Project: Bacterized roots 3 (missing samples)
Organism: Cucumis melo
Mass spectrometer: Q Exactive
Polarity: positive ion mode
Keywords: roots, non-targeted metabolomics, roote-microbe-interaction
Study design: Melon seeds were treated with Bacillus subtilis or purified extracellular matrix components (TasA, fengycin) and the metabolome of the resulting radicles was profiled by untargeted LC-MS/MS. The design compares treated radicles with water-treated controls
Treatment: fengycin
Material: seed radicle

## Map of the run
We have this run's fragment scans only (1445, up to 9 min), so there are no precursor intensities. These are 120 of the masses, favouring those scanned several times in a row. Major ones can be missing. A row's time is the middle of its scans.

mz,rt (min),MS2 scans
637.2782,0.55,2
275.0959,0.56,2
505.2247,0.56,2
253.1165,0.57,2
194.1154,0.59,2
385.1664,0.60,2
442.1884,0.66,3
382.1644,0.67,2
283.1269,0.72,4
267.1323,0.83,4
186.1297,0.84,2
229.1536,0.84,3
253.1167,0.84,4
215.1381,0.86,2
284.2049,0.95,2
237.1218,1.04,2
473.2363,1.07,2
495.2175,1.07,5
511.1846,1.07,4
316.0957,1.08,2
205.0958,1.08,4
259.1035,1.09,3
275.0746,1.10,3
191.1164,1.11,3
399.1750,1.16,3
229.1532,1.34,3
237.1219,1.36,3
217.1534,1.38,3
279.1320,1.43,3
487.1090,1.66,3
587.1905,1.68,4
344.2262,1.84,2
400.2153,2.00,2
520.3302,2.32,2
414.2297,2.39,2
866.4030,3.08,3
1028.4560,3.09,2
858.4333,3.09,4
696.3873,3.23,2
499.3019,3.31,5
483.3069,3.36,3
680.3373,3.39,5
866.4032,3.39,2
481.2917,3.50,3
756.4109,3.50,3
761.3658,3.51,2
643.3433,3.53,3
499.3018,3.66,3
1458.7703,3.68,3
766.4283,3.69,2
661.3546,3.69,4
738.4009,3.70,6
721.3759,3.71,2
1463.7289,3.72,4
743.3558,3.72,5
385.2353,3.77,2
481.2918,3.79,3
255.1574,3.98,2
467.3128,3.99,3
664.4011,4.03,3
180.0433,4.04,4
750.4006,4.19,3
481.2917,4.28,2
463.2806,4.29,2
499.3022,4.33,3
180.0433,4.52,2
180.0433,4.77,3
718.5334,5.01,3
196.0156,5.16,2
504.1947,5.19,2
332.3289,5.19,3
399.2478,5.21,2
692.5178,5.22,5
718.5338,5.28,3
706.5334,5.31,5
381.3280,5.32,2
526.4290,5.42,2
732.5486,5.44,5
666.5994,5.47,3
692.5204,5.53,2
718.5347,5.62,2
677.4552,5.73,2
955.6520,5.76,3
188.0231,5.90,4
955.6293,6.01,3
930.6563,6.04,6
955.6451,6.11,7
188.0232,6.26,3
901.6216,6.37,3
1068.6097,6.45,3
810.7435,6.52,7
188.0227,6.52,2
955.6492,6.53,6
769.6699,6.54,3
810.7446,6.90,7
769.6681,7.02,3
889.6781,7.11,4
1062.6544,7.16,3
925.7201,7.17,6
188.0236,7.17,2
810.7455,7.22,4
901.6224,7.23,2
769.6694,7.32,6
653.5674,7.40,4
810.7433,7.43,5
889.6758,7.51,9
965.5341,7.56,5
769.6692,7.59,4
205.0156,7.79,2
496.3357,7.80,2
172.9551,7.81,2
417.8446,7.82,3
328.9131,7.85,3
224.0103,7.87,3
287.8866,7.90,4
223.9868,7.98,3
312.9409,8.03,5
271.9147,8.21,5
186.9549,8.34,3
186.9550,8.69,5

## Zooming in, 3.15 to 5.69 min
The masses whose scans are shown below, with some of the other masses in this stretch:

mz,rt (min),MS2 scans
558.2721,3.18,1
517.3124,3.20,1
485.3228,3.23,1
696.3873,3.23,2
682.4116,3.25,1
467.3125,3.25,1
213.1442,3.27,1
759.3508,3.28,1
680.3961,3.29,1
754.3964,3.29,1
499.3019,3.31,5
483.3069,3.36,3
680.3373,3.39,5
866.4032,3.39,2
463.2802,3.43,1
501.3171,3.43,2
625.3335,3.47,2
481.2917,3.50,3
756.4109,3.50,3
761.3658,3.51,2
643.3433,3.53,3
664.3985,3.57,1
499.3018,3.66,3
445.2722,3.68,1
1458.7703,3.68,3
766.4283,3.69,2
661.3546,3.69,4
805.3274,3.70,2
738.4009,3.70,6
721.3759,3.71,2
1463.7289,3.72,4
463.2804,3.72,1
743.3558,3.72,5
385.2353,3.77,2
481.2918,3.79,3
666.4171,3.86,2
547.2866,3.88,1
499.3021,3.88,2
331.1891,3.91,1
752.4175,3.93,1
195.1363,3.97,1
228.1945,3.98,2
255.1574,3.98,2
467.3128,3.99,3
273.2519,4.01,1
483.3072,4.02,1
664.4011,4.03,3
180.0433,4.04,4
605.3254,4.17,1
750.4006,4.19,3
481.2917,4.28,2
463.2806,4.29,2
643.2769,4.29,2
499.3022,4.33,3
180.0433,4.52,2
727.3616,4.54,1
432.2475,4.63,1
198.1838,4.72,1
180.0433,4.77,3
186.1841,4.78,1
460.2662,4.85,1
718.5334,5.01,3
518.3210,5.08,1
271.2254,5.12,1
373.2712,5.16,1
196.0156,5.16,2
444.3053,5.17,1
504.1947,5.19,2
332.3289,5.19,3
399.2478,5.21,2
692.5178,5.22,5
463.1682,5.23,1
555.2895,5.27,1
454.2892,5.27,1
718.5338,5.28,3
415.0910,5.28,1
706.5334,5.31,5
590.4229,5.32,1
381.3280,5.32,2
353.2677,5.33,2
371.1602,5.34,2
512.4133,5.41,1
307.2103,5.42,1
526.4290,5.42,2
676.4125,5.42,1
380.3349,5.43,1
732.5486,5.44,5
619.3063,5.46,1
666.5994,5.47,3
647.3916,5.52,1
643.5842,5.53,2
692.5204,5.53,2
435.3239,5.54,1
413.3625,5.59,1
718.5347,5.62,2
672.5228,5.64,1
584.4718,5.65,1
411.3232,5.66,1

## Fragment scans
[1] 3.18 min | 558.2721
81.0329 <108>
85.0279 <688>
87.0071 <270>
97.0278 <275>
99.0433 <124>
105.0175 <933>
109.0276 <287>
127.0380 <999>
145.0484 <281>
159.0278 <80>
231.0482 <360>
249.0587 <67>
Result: Likely formula C23H40O14 ([M+NH4]+, ion C23H44NO14+).
Peaks:
  249.0587: C9H13O8+
  231.0482: C9H11O7+
  159.0278: C6H7O5+
  145.0484: C6H9O4+
  127.0380: C6H7O3+
  109.0276: C6H5O2+
  105.0175: C3H5O4+
  99.0433: C5H7O2+
  97.0278: C5H5O2+
  87.0071: C3H3O3+
  85.0279: C4H5O2+
  81.0329: C5H5O+

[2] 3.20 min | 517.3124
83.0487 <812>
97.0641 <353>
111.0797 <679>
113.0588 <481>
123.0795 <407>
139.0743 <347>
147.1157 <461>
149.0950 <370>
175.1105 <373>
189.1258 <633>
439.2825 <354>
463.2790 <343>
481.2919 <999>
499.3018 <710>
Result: [M+H]+ of Cucurbitacin D (C30H44O7); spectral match. CC(C)(O)C=CC(=O)C(C)(O)C1C(O)CC2(C)C3CC=C4C(CC(O)C(=O)C4(C)C)C3(C)C(=O)CC12C The spectrum does not separate it from 3-Epi-Isocucurbitacin D (CC(C)(O)C=CC(=O)C(C)(O)C1C(O)CC2(C)C3CC=C4C(CC(=O)C(O)C4(C)C)C3(C)C(=O)CC12C).
Peaks:
  499.3018: C30H43O6+
  481.2919: C30H41O5+
  439.2825: C28H39O4+
  189.1258: C13H17O+
  175.1105: C12H15O+
  149.0950: C10H13O+
  147.1157: C11H15+
  139.0743: C8H11O2+
  123.0795: C8H11O+
  113.0588: C6H9O2+
  111.0797: C7H11O+
  97.0641: C6H9O+
  83.0487: C5H7O+

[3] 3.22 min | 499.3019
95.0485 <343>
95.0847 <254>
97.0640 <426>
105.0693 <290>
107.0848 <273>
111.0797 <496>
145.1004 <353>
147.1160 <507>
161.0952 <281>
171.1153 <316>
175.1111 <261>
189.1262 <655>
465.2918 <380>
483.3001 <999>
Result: Likely formula C30H42O6 ([M+H]+, ion C30H43O6+). Likely class: Steroids and steroid derivatives.
Possible structures for C30H42O6 [M+H]+ (probability):
  14% C=C(C)C=CC(=O)C(C)(O)C1C(O)CC2(C)C3CC=C4C(CC(O)C(=O)C4(C)C)C3(C)C(=O)CC12C
  86% other
Peaks:
  189.1262: C13H17O+
  175.1111: C12H15O+
  171.1153: C13H15+
  161.0952: C11H13O+
  147.1160: C11H15+
  145.1004: C11H13+
  111.0797: C7H11O+
  107.0848: C8H11+
  105.0693: C8H9+
  97.0640: C6H9O+
  95.0847: C7H11+
  95.0485: C6H7O+

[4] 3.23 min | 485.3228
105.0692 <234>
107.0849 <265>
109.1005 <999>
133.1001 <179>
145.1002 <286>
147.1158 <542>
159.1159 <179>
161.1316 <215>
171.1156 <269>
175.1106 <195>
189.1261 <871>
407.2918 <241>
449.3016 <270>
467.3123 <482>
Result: Composition C30H45O5+; not identified further.
Peaks:
  467.3123: C30H43O4+
  449.3016: C30H41O3+
  407.2918: C28H39O2+
  189.1261: C13H17O+
  175.1106: C12H15O+
  171.1156: C13H15+
  161.1316: C12H17+
  159.1159: C12H15+
  147.1158: C11H15+
  145.1002: C11H13+
  133.1001: C10H13+
  109.1005: C8H13+
  107.0849: C8H11+
  105.0692: C8H9+

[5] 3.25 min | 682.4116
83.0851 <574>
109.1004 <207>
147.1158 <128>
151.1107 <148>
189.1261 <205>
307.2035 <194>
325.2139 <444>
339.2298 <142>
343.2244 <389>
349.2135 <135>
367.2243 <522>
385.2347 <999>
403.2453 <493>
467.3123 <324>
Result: Likely formula C36H56O11 ([M+NH4]+, ion C36H60NO11+). Likely class: Steroids and steroid derivatives.
Peaks:
  403.2453: C24H35O5+
  385.2347: C24H33O4+
  367.2243: C24H31O3+
  349.2135: C24H29O2+
  343.2244: C22H31O3+
  339.2298: C23H31O2+
  325.2139: C22H29O2+
  307.2035: C22H27O+
  189.1261: C13H17O+
  151.1107: C10H15O+
  147.1158: C11H15+
  109.1004: C8H13+
  83.0851: C6H11+

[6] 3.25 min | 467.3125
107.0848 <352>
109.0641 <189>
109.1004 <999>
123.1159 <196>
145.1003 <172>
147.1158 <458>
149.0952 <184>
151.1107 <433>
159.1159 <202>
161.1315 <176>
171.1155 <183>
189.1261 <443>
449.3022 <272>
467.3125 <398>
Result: Composition C30H43O4+; not identified further. Possibly formed in the source.
Peaks:
  467.3125: C30H43O4+ (precursor)
  449.3022: C30H41O3+
  189.1261: C13H17O+
  171.1155: C13H15+
  161.1315: C12H17+
  159.1159: C12H15+
  151.1107: C10H15O+
  149.0952: C10H13O+
  147.1158: C11H15+
  145.1003: C11H13+
  123.1159: C9H15+
  109.1004: C8H13+
  109.0641: C7H9O+
  107.0848: C8H11+

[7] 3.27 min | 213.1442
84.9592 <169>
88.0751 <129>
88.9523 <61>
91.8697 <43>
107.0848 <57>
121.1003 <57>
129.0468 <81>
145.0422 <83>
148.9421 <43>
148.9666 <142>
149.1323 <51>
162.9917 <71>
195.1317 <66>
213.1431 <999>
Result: Unknown.

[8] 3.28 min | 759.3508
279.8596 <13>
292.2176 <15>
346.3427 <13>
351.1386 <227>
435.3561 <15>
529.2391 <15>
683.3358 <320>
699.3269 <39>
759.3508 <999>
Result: Composition C38H56NaO14+; not identified further. Likely class: Steroids and steroid derivatives.
Peaks:
  759.3508: C38H56NaO14+ (precursor)
  435.3561: C29H48NaO+
  351.1386: C16H24NaO7+

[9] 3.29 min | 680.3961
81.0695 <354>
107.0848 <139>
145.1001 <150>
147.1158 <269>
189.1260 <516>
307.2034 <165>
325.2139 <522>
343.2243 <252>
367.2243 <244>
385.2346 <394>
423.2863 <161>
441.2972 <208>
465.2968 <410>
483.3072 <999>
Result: Likely formula C36H54O11 ([M+NH4]+, ion C36H58NO11+). Likely class: Steroids and steroid derivatives.
Peaks:
  483.3072: C30H43O5+
  441.2972: C28H41O4+
  423.2863: C28H39O3+
  385.2346: C24H33O4+
  367.2243: C24H31O3+
  343.2243: C22H31O3+
  325.2139: C22H29O2+
  307.2034: C22H27O+
  189.1260: C13H17O+
  147.1158: C11H15+
  145.1001: C11H13+
  107.0848: C8H11+
  81.0695: C6H9+

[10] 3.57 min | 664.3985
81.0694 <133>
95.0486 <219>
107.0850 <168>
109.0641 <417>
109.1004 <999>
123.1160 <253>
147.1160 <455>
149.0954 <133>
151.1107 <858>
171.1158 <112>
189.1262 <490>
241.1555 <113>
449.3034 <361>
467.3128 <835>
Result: Likely formula C36H54O10 ([M+NH4]+, ion C36H58NO10+).
Peaks:
  467.3128: C30H43O4+
  189.1262: C13H17O+
  171.1158: C13H15+
  151.1107: C10H15O+
  149.0954: C10H13O+
  147.1160: C11H15+
  123.1160: C9H15+
  109.1004: C8H13+
  109.0641: C7H9O+
  107.0850: C8H11+
  95.0486: C6H7O+
  81.0694: C6H9+

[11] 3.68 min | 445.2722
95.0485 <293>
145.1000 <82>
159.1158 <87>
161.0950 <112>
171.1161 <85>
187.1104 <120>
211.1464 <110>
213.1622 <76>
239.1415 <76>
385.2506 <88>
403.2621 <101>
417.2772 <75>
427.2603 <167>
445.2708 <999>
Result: Ion formula probably C30H37O3+. Another ion of the same compound would help confirm this.
Peaks:
  445.2708: C30H37O3+ (precursor)
  427.2603: C30H35O2+
  417.2772: C29H37O2+
  403.2621: C28H35O2+
  385.2506: C28H33O+
  239.1415: C17H19O+
  213.1622: C16H21+
  211.1464: C16H19+
  187.1104: C13H15O+
  171.1161: C13H15+
  161.0950: C11H13O+
  159.1158: C12H15+
  145.1000: C11H13+
  95.0485: C6H7O+

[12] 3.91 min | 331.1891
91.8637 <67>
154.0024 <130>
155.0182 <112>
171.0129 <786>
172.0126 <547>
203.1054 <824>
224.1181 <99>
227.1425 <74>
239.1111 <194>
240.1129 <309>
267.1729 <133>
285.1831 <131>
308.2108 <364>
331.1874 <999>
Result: Ion formula probably C20H27O4+.

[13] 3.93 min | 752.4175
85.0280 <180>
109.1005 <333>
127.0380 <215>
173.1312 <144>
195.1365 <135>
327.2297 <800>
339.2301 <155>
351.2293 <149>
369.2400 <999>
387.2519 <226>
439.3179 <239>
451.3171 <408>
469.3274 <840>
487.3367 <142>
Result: Candidate ion formulas, none certain: C39H62NO13+ 0.58. Under C39H62NO13+: fragment formulas: 487.3367 C30H47O5+, 469.3274 C30H45O4+, 451.3171 C30H43O3+, 439.3179 C29H43O3+, 387.2519 C24H35O4+, 369.2400 C24H33O3+, 351.2293 C24H31O2+, 339.2301 C23H31O2+, 327.2297 C22H31O2+, 195.1365 C12H19O2+, 173.1312 C13H17+, 127.0380 C6H7O3+, 109.1005 C8H13+, 85.0280 C4H5O2+.

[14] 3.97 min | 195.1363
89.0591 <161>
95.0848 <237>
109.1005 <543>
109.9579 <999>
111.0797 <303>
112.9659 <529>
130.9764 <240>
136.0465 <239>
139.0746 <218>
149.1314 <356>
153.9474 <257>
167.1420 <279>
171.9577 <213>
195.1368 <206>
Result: Likely formula C12H18O2 ([M+H]+, ion C12H19O2+).

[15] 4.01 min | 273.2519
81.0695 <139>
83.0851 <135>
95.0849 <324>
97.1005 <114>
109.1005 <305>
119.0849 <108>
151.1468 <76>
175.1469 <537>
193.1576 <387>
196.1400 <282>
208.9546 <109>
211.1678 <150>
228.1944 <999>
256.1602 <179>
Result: Neutral losses: C2H7N to 228.1944. Small ions: 97.1005 C7H13+, 83.0851 C6H11+.

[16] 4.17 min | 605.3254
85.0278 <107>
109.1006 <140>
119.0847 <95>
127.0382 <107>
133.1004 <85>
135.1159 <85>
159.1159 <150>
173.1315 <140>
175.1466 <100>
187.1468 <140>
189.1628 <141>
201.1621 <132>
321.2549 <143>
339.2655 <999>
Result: Candidate ion formulas, none certain: C31H50NaO10+ 0.28. Small ions: 173.1315 C13H17+, 159.1159 C12H15+, 135.1159 C10H15+, 133.1004 C10H13+, 127.0382 C6H7O3+, 119.0847 C9H11+, 109.1006 C8H13+, 85.0278 C4H5O2+.

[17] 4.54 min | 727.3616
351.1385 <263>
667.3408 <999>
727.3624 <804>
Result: Likely formula C38H56O12 ([M+Na]+, ion C38H56NaO12+).
Possible structures for C38H56O12 [M+Na]+ (probability):
  43% CC(=O)OC1CC23CC24CCC(OC2OC(CO)C(O)C(O)C2O)C(C)(C)C4CC=C3C2(C)CC3(O)OC(C(=O)C4OC4(C)C)C(C)C3C12C
  10% CC(=O)OC1CC23CC24CCC(OC2OC(C(O)CO)C(O)C2O)C(C)(C)C4CC=C3C2(C)C1(C)CC1C(C)C(C(=O)C3OC3(C)C)OC12O
  47% other
Peaks:
  727.3624: C38H56NaO12+ (precursor)
  667.3408: C36H52NaO10+
  351.1385: C16H24NaO7+

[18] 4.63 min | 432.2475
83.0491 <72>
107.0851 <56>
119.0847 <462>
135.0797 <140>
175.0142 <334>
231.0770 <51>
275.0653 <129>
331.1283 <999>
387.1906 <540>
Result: Candidate ion formulas, none certain: C21H39NO6P+ 0.34. Neutral losses: C2H7N to 387.1906. Small ions: 135.0797 C9H11O+, 119.0847 C9H11+, 107.0851 C8H11+, 83.0491 C5H7O+.

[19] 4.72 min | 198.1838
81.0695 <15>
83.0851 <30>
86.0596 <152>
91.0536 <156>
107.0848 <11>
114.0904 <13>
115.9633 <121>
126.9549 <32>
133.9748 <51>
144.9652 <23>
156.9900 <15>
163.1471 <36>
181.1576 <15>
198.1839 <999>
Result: Ion formula probably C12H24NO+. This spectrum alone may not be enough to confirm it.
Peaks:
  198.1839: C12H24NO+ (precursor)
  181.1576: C12H21O+
  163.1471: C12H19+
  114.0904: C6H12NO+
  107.0848: C8H11+
  91.0536: C7H7+
  86.0596: C4H8NO+
  83.0851: C6H11+
  81.0695: C6H9+

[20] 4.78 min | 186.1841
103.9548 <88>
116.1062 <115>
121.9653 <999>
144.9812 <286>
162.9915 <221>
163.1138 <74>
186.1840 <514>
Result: Likely formula C11H23NO ([M+H]+, ion C11H24NO+). Some main peaks are unassigned, so the spectrum may be mixed.

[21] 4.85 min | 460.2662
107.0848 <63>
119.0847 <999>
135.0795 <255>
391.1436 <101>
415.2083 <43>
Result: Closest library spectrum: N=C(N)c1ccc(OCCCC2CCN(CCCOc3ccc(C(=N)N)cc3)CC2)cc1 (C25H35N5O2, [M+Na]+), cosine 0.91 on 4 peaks; too weak to name it. Candidate ion formulas, none certain: C26H38NO6+ 0.74. Under C26H38NO6+: assigned ions: 415.2083 C24H31O6+, 135.0795 C9H11O+, 119.0847 C9H11+, 107.0848 C8H11+.

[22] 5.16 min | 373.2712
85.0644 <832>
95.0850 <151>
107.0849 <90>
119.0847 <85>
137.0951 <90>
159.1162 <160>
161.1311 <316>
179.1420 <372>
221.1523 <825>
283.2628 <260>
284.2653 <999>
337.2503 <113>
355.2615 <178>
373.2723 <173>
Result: Likely formula C24H36O3 ([M+H]+, ion C24H37O3+).
Possible structures for C24H36O3 [M+H]+ (probability):
  13% CC(=O)C1CCC2(C)C3CC=C4C(CCC(O)C4(C)C)C3(C)C(=O)CC12C (in silico)
  6% CC(=O)C1CCC2(C)C3CCC4(C)CC(=O)CCC4(C)C3(C)C(=O)CC12C
  81% other
Peaks:
  373.2723: C24H37O3+ (precursor)
  355.2615: C24H35O2+
  337.2503: C24H33O+
  221.1523: C14H21O2+
  179.1420: C12H19O+
  161.1311: C12H17+
  159.1162: C12H15+
  137.0951: C9H13O+
  119.0847: C9H11+
  107.0849: C8H11+
  95.0850: C7H11+
  85.0644: C5H9O+

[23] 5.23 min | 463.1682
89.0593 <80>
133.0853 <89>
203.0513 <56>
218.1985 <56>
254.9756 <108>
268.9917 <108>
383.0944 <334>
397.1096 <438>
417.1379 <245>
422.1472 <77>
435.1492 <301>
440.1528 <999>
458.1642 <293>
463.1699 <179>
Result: Small ions: 133.0853 C6H13O3+, 89.0593 C4H9O2+.

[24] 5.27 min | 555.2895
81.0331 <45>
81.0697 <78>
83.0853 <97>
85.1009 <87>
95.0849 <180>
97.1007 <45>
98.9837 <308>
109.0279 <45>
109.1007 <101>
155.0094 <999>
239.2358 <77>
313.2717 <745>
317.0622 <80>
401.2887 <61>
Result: Probably LPI 16:0, C25H49O12P, as [M+H-H2O]+.
Peaks:
  401.2887: C22H41O6+
  317.0622: C9H18O10P+
  313.2717: C19H37O3+
  239.2358: C16H31O+
  155.0094: C3H8O5P+
  109.1007: C8H13+
  109.0279: C6H5O2+
  98.9837: H4O4P+
  97.1007: C7H13+
  95.0849: C7H11+
  85.1009: C6H13+
  83.0853: C6H11+
  81.0697: C6H9+
  81.0331: C5H5O+

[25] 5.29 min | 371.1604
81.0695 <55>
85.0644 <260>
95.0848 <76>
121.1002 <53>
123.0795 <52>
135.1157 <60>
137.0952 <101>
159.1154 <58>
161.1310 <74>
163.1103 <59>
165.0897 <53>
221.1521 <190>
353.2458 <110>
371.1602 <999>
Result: Small ions: 161.1310 C12H17+, 159.1154 C12H15+, 137.0952 C9H13O+, 135.1157 C10H15+, 123.0795 C8H11O+, 121.1002 C9H13+, 95.0848 C7H11+, 85.0644 C5H9O+, 81.0695 C6H9+.

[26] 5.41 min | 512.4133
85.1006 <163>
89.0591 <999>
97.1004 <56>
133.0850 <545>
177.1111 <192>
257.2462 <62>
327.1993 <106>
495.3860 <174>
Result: Likely Dodecylheptaglycol, CCCCCCCCCCCCOCCOCCOCCOCCOCCOCCOCCO or a close isomer (C26H54O8, [M+NH4]+). Likely class: Organooxygen compounds.
Peaks:
  495.3860: C26H55O8+
  327.1993: C14H31O8+
  257.2462: C16H33O2+
  177.1111: C8H17O4+
  133.0850: C6H13O3+
  97.1004: C7H13+
  89.0591: C4H9O2+
  85.1006: C6H13+

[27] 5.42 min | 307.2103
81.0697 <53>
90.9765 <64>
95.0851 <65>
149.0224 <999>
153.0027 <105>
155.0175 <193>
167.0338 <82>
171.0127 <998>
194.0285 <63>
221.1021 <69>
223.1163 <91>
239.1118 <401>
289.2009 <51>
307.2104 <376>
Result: Small ions: 95.0851 C7H11+, 81.0697 C6H9+.

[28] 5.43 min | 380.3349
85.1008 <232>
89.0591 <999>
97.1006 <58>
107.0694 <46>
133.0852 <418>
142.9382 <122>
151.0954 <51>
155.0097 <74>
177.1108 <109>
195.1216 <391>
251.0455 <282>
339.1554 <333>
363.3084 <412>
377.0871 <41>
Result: Likely 3,6,9,12-Tetraoxatetracosan-1-ol, CCCCCCCCCCCCOCCOCCOCCOCCO or a close isomer (C20H42O5, [M+NH4]+). Likely class: Organooxygen compounds.
Peaks:
  363.3084: C20H43O5+
  195.1216: C8H19O5+
  151.0954: C6H15O4+
  107.0694: C4H11O3+
  97.1006: C7H13+
  85.1008: C6H13+

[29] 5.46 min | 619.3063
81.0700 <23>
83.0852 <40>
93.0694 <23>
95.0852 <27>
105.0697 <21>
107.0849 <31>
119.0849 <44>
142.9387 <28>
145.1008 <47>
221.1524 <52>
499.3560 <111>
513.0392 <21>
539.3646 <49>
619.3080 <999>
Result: Small ions: 145.1008 C11H13+, 119.0849 C9H11+, 107.0849 C8H11+, 105.0697 C8H9+, 95.0852 C7H11+, 93.0694 C7H9+, 83.0852 C6H11+, 81.0700 C6H9+.

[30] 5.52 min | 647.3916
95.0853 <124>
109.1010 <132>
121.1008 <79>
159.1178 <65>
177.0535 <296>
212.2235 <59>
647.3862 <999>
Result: Small ions: 121.1008 C9H13+, 109.1010 C8H13+, 95.0853 C7H11+.

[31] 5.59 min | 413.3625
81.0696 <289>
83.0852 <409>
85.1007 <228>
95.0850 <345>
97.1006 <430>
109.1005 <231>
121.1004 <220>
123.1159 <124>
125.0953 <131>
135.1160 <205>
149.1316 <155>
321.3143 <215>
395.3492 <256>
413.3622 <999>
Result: Probably MG 22:1, C25H48O4, as [M+H]+.
Peaks:
  413.3622: C25H49O4+ (precursor)
  395.3492: C25H47O3+
  321.3143: C22H41O+
  149.1316: C11H17+
  135.1160: C10H15+
  125.0953: C8H13O+
  123.1159: C9H15+
  121.1004: C9H13+
  109.1005: C8H13+
  97.1006: C7H13+
  95.0850: C7H11+
  85.1007: C6H13+
  83.0852: C6H11+
  81.0696: C6H9+

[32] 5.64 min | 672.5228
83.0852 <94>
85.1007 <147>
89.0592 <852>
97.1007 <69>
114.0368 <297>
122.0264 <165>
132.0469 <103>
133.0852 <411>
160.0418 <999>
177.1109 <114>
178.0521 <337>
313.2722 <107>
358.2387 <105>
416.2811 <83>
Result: Ion formula probably C34H74NO11+. Some main peaks are unassigned, so the spectrum may be mixed.

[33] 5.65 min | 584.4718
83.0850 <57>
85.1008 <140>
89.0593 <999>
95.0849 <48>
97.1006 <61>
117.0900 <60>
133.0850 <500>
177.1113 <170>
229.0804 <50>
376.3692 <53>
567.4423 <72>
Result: Small ions: 133.0850 C6H13O3+, 117.0900 C6H13O2+, 97.1006 C7H13+, 89.0593 C4H9O2+, 85.1008 C6H13+, 83.0850 C6H11+. Possible markers: 133.0850 (polyethylene glycol unit), 89.0593 (polyethylene glycol unit).

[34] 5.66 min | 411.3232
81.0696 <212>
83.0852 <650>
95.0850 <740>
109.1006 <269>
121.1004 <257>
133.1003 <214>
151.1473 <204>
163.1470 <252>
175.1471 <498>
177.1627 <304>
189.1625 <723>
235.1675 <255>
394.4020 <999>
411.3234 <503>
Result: Composition C28H43O2+; not identified further.
Possible structures for C28H44O3 [M+H-H2O]+ (probability):
  6% CC1CCCC2(C(=O)O)CCC3(C)C(=CCC4C5(C)CCC(O)C(C)C5CCC43C)C12
  4% CC1CCC2(C(=O)O)CCC3(C)C(=CCC4C5(C)CCC(O)CC5CCC43C)C2C1C
  90% other
Peaks:
  411.3234: C28H43O2+ (precursor)
  235.1675: C15H23O2+
  189.1625: C14H21+
  177.1627: C13H21+
  175.1471: C13H19+
  163.1470: C12H19+
  151.1473: C11H19+
  133.1003: C10H13+
  121.1004: C9H13+
  109.1006: C8H13+
  95.0850: C7H11+
  83.0852: C6H11+
  81.0696: C6H9+

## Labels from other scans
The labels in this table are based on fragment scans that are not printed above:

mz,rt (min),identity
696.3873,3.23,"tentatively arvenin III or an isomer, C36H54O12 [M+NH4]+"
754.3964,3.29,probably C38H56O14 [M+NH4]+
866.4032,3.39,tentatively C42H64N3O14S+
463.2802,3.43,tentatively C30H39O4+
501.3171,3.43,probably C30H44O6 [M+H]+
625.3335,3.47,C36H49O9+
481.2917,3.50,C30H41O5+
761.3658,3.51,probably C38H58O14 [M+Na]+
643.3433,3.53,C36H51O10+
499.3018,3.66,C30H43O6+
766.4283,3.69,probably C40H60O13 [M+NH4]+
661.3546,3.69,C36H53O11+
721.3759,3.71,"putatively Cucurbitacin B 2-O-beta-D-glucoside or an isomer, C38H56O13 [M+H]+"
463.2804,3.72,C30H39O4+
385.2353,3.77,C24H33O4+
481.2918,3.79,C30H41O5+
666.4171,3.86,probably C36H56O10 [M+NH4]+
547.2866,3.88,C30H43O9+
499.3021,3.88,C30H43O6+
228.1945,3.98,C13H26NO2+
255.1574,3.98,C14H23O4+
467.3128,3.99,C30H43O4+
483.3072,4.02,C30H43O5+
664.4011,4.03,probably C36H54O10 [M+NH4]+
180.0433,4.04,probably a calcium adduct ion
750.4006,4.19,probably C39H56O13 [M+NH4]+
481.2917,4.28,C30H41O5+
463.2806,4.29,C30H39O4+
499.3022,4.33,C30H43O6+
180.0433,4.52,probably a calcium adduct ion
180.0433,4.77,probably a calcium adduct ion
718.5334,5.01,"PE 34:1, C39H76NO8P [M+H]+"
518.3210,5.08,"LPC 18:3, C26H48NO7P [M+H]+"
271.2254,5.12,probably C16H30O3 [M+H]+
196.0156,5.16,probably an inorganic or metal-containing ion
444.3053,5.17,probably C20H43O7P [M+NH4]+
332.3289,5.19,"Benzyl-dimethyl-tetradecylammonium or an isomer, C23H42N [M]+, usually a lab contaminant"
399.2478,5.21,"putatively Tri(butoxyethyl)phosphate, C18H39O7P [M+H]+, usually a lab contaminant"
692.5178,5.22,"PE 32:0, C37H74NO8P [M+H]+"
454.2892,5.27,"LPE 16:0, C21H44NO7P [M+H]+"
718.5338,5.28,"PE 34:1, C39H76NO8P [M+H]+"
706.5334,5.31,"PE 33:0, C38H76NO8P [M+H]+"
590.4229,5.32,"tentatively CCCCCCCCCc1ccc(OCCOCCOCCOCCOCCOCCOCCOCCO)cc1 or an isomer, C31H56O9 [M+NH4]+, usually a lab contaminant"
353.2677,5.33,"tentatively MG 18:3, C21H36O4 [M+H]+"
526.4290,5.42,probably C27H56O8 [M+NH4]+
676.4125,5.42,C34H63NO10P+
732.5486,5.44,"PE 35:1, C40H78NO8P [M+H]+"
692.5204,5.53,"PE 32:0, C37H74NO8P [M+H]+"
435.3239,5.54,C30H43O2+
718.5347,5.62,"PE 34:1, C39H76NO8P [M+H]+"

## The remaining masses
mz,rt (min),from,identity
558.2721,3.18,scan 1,probably C23H40O14 [M+NH4]+
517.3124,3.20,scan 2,"putatively Cucurbitacin D or an isomer, C30H44O7 [M+H]+"
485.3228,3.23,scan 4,C30H45O5+
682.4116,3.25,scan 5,probably C36H56O11 [M+NH4]+
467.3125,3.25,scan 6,C30H43O4+
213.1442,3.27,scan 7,unknown
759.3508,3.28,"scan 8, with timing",probably [M+Na]+ of the molecule that gives 754.3964 (C38H56O14)
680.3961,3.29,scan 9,probably C36H54O11 [M+NH4]+
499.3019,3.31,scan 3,probably C30H42O6 [M+H]+
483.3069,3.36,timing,probably [M+H-H2O]+ of the molecule that gives 501.3171 (C30H44O6)
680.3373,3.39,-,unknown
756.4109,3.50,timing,probably [M+NH4]+ of the molecule that gives 761.3658 (C38H58O14)
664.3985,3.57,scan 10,probably C36H54O10 [M+NH4]+
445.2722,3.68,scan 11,tentatively C30H37O3+
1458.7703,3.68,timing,probably [2M+NH4]+ of the molecule that gives 721.3759 (putatively Cucurbitacin B 2-O-beta-D-glucoside or an isomer)
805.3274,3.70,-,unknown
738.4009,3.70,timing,probably [M+NH4]+ of the molecule that gives 721.3759 (putatively Cucurbitacin B 2-O-beta-D-glucoside or an isomer)
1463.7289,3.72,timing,probably [2M+Na]+ of the molecule that gives 721.3759 (putatively Cucurbitacin B 2-O-beta-D-glucoside or an isomer)
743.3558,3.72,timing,probably [M+Na]+ of the molecule that gives 721.3759 (putatively Cucurbitacin B 2-O-beta-D-glucoside or an isomer)
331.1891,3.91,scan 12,tentatively C20H27O4+
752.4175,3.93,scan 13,unknown
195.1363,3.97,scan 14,probably C12H18O2 [M+H]+
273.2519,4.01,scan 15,unknown
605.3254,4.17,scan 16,unknown
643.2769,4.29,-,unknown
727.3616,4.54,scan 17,probably C38H56O12 [M+Na]+
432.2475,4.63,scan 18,unknown
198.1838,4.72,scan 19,tentatively C12H24NO+
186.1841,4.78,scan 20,probably C11H23NO [M+H]+ (the spectrum may be mixed)
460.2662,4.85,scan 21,unknown
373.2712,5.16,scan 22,probably C24H36O3 [M+H]+
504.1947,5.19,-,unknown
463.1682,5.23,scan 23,unknown
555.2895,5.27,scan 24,"likely LPI 16:0, C25H49O12P [M+H-H2O]+"
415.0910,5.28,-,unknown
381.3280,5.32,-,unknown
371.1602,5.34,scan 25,unknown
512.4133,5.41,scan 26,"likely Dodecylheptaglycol or an isomer, C26H54O8 [M+NH4]+, usually a lab contaminant"
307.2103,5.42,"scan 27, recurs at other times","unknown (perhaps background, or a peak's tail)"
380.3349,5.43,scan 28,"likely 3,6,9,12-Tetraoxatetracosan-1-ol or an isomer, C20H42O5 [M+NH4]+, usually a lab contaminant"
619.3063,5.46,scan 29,unknown
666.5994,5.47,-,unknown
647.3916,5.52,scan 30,unknown
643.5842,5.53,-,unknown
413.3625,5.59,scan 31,"likely MG 22:1, C25H48O4 [M+H]+"
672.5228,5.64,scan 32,tentatively C34H74NO11+ (the spectrum may be mixed)
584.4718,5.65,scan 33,unknown
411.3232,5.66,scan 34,C28H43O2+

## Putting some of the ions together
- At 3.29 min, 2 masses probably come from one molecule, C38H56O14: 754.3964 [M+NH4]+ and 759.3508 [M+Na]+.
- At 3.43 min, 2 masses probably come from one molecule, C30H44O6: 501.3171 [M+H]+ and 483.3069 [M+H-H2O]+.
- At 3.51 min, 2 masses probably come from one molecule, C38H58O14: 761.3658 [M+Na]+ and 756.4109 [M+NH4]+.
- At 3.71 min, 5 masses probably come from one molecule, putatively Cucurbitacin B 2-O-beta-D-glucoside or an isomer (C38H56O13): 721.3759 [M+H]+, 743.3558 [M+Na]+, 738.4009 [M+NH4]+, 1463.7289 [2M+Na]+ and 1458.7703 [2M+NH4]+.